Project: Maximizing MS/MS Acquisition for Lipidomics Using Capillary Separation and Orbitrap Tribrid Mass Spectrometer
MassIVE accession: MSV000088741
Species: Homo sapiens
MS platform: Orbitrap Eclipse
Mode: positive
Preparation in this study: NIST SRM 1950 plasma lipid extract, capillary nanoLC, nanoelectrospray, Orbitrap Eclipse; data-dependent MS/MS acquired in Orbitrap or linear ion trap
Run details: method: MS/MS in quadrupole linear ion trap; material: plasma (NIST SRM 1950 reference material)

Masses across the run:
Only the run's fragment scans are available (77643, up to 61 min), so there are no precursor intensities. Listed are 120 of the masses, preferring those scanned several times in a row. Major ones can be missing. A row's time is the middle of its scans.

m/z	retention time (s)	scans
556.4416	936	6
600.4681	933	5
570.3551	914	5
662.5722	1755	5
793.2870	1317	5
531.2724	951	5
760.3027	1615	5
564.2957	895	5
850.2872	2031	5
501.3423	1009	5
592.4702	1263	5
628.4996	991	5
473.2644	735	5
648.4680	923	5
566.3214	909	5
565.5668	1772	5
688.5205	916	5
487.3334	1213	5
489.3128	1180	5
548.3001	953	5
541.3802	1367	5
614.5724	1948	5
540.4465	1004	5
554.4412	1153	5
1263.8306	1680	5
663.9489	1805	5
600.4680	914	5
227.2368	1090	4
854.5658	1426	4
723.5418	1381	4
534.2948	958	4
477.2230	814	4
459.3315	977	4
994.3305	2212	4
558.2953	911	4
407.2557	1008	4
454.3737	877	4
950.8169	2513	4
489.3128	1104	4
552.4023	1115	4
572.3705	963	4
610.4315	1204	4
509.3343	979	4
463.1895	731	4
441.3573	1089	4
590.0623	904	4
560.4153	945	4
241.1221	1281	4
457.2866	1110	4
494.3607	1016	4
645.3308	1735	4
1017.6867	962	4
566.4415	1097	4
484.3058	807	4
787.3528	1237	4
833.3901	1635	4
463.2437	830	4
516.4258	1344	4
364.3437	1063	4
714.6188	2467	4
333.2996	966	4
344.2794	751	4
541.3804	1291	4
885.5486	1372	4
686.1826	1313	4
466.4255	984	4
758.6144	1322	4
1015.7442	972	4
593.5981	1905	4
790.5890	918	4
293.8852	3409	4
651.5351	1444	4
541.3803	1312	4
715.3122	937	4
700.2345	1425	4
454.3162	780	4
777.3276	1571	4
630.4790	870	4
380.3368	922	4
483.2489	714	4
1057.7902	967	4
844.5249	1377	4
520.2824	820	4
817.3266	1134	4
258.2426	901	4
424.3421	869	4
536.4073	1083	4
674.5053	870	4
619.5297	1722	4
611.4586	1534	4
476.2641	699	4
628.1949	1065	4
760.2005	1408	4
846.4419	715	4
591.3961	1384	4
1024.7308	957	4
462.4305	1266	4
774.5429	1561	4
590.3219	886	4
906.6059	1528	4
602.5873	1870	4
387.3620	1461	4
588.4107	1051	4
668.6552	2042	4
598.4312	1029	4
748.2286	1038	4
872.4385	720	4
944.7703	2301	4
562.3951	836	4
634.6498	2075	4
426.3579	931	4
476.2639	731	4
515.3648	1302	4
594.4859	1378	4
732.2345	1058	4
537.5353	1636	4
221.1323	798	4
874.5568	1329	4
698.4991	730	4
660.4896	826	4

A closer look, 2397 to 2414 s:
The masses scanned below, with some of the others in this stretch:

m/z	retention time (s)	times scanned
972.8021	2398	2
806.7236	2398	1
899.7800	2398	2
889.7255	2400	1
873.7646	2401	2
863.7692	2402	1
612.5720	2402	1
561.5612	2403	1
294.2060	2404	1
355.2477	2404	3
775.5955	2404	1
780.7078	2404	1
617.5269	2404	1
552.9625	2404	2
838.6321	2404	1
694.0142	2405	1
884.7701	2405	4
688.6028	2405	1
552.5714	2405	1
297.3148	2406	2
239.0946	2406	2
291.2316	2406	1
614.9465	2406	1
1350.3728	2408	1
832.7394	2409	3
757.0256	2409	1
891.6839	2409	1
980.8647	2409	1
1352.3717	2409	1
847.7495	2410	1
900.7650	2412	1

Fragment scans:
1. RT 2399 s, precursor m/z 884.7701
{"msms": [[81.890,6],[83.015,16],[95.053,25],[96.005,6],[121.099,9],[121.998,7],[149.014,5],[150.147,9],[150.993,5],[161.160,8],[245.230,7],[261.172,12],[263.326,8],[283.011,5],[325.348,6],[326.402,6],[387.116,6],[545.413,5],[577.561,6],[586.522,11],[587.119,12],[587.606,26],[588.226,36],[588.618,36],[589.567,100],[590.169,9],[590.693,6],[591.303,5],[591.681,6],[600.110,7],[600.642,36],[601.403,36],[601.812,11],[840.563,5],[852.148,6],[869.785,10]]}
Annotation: Ion formula C56H102NO6+; adduct and structure open. Class: Glycerolipids.
Peak formulas, by exact mass: m/z 600.642 C42H82N+; m/z 589.567 C43H73+; m/z 261.172 C16H23NO2+•

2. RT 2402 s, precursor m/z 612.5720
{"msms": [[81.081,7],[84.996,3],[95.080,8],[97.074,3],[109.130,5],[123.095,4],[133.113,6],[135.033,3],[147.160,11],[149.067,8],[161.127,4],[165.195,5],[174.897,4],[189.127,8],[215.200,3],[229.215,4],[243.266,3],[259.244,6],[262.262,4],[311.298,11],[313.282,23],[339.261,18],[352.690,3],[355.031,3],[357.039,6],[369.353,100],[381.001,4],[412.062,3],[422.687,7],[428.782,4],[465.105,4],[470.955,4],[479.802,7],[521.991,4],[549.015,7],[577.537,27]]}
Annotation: CE 14:1, C41H70O2, [M+NH4]+; cholesteryl ester by its class-specific fragments.
Peak formulas, by exact mass: m/z 189.127 C13H17O+

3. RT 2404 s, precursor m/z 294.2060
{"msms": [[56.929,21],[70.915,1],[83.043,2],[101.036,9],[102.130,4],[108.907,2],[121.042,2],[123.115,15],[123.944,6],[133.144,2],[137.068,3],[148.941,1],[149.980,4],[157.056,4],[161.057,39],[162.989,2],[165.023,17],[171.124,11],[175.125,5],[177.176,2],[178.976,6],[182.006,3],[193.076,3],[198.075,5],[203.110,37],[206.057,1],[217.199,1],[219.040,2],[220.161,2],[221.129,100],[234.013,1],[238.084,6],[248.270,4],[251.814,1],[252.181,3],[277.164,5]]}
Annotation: Ion formula probably C17H28NO3+. Another ion of the same compound would help confirm this. Much of the strong signal is not assigned to this ion.

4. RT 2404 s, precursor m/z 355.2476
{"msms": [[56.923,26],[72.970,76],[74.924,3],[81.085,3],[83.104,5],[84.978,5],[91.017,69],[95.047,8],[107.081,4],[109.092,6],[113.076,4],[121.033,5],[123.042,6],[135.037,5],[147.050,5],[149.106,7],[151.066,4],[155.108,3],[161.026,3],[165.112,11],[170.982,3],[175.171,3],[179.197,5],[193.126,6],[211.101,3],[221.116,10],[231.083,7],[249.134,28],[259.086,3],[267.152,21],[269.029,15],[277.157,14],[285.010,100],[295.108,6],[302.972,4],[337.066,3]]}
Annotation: Likely siloxane background ion. A better scan would help confirm this.

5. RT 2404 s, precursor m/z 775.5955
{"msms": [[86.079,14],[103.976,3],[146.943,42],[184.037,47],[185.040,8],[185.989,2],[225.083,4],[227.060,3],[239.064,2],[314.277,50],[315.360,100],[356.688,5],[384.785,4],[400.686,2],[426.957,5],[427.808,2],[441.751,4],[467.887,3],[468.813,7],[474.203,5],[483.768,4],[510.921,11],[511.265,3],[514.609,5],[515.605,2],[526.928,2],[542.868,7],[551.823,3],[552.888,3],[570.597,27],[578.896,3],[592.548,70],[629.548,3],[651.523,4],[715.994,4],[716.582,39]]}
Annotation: Ion formula probably C42H84N2O8P+.

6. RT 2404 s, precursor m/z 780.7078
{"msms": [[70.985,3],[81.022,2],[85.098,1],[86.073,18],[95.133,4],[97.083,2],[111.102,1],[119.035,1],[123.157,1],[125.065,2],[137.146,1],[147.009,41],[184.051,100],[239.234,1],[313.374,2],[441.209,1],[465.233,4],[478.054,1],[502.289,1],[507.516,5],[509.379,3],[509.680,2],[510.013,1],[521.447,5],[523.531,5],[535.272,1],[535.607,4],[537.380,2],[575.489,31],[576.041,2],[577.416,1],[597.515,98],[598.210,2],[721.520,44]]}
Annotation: Ion formula probably C48H94NO6+.

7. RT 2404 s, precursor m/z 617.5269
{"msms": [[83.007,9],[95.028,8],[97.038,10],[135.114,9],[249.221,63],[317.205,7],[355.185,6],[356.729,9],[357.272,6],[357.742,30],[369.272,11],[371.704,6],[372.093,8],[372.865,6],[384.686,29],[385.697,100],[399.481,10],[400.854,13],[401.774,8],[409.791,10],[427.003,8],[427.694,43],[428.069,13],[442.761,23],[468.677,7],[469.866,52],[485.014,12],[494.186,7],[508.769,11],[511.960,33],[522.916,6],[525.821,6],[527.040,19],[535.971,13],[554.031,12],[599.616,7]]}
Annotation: Elutes with scan 2, and together they fit one molecule, C41H70O2, as [M+NH4]+ there and [M+Na]+ here. So this ion is probably C41H70NaO2+.

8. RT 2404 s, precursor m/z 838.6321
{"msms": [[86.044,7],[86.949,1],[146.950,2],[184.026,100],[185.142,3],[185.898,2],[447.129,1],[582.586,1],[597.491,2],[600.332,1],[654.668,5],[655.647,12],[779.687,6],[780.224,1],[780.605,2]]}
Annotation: Ion formula probably C48H89NO8P+. Much of the strong signal is not assigned to this ion.

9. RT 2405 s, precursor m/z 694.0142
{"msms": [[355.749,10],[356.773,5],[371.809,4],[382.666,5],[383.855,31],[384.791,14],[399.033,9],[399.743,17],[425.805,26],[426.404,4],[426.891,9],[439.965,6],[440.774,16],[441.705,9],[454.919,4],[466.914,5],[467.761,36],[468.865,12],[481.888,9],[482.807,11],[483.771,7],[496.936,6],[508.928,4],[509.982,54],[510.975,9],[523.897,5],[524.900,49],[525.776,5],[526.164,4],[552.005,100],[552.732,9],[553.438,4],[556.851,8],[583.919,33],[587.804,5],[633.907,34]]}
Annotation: Likely inorganic or metal-containing ion.

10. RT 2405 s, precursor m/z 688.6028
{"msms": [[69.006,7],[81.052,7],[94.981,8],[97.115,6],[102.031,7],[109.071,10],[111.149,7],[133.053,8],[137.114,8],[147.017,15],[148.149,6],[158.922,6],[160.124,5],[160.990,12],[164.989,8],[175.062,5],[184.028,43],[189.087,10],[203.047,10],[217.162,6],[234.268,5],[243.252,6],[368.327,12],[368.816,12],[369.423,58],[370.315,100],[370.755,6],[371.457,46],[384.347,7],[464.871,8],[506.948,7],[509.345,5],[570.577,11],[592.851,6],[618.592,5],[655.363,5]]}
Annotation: Ion formula probably C47H78NO2+. A better scan would help confirm this. Much of the strong signal is not assigned to this ion.

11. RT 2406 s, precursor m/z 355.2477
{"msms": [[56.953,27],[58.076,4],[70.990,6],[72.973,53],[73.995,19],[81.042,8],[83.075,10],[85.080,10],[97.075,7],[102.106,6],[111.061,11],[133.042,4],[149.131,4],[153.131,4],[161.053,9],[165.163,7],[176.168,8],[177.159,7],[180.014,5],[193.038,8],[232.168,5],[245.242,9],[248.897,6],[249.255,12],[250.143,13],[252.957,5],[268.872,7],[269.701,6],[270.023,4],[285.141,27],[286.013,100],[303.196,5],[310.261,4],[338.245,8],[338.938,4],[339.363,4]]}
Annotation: Likely siloxane background ion. A better scan would help confirm this.

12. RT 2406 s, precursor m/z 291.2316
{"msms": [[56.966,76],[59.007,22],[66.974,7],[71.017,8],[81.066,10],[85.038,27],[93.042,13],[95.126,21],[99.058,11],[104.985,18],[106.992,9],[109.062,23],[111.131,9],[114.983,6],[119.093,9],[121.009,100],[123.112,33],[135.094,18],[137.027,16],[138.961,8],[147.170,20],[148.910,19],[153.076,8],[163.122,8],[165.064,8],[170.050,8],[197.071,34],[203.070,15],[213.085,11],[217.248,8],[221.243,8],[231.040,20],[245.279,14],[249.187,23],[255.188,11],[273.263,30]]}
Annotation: Ion formula probably C19H31O2+. Much of the strong signal is not assigned to this ion.

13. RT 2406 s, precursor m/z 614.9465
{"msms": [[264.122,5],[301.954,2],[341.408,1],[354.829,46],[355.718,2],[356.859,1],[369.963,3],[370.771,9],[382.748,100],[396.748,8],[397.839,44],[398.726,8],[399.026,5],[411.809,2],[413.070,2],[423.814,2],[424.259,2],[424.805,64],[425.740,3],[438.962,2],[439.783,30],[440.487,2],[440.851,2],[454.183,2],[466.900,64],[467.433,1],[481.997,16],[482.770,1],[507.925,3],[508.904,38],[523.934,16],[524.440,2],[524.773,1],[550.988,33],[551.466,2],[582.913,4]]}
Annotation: Likely inorganic or metal-containing ion.

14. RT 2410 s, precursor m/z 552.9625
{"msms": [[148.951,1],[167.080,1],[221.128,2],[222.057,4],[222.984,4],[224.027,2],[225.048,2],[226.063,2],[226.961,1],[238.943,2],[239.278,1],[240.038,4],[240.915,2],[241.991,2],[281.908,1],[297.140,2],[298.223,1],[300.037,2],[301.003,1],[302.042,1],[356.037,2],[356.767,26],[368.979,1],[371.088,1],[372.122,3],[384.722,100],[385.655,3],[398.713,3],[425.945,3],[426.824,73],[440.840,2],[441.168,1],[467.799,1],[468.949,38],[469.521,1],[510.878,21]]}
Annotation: Likely inorganic or metal-containing ion.

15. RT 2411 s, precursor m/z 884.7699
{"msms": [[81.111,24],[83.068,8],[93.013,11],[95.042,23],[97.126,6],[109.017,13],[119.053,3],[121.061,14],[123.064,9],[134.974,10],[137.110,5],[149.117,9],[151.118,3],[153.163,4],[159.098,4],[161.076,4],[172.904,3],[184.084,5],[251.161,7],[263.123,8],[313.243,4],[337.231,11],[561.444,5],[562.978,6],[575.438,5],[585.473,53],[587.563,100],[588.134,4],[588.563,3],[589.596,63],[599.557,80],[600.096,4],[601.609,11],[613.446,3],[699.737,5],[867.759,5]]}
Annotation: Ion formula C56H102NO6+; adduct and structure open.
Peak formulas, by exact mass: m/z 699.737 C49H95O+; m/z 599.557 C37H75O5+; m/z 587.563 C39H73NO2+•; m/z 585.473 C37H63NO4+•; m/z 149.117 C7H17O3+; m/z 123.064 C4H11O4+

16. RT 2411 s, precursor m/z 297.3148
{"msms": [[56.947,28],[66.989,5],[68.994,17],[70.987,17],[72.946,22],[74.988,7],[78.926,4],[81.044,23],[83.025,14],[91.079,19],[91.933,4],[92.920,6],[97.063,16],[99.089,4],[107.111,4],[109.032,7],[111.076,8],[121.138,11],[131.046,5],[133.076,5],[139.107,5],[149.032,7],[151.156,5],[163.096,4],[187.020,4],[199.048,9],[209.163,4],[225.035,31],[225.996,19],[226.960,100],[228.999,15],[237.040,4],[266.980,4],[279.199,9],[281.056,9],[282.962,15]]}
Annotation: Unassigned.

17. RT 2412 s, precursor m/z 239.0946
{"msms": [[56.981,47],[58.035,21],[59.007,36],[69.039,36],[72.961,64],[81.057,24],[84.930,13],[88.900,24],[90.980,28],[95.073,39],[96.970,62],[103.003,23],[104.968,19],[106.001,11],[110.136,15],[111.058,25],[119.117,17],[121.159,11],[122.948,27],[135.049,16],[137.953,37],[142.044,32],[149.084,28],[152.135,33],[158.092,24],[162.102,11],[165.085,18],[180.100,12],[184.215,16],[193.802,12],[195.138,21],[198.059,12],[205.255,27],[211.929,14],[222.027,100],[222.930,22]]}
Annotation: Unassigned.

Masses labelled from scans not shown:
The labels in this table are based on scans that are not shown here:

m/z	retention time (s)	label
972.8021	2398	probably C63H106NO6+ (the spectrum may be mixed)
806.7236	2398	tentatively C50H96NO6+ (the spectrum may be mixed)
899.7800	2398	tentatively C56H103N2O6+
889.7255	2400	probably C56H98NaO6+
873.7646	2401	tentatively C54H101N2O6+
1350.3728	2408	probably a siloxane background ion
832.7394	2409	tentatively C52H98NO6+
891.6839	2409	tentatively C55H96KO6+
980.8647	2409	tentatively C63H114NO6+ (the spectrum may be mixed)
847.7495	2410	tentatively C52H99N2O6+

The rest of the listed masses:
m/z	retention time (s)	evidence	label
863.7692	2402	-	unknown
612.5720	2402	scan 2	CE 14:1, C41H70O2 [M+NH4]+
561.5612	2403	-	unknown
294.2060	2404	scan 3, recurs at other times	tentatively C17H28NO3+ (the spectrum may be mixed) (perhaps background, or a peak's tail)
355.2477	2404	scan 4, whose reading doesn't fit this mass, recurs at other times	unknown (perhaps background, or a peak's tail)
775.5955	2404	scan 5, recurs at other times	tentatively C42H84N2O8P+ (perhaps background, or a peak's tail)
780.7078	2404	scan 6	tentatively C48H94NO6+
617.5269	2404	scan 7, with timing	probably [M+Na]+ of the molecule that gives 612.5720 (CE 14:1)
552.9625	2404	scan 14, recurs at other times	probably an inorganic or metal-containing ion (perhaps background, or a peak's tail)
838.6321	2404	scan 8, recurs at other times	tentatively C48H89NO8P+ (the spectrum may be mixed) (perhaps background, or a peak's tail)
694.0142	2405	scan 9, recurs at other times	probably an inorganic or metal-containing ion (perhaps background, or a peak's tail)
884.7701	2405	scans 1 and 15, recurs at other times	C56H102NO6+ (perhaps background, or a peak's tail)
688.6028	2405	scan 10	tentatively C47H78NO2+ (the spectrum may be mixed)
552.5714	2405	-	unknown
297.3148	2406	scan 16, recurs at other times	unknown (perhaps background, or a peak's tail)
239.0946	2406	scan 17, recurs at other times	unknown (perhaps background, or a peak's tail)
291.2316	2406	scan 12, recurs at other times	tentatively C19H31O2+ (the spectrum may be mixed) (perhaps background, or a peak's tail)
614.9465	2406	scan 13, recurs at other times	probably an inorganic or metal-containing ion (perhaps background, or a peak's tail)
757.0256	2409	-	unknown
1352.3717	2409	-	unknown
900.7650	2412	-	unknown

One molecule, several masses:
- At 2402 s, 2 masses probably come from one molecule, CE 14:1 (C41H70O2): 612.5720 [M+NH4]+ and 617.5269 [M+Na]+.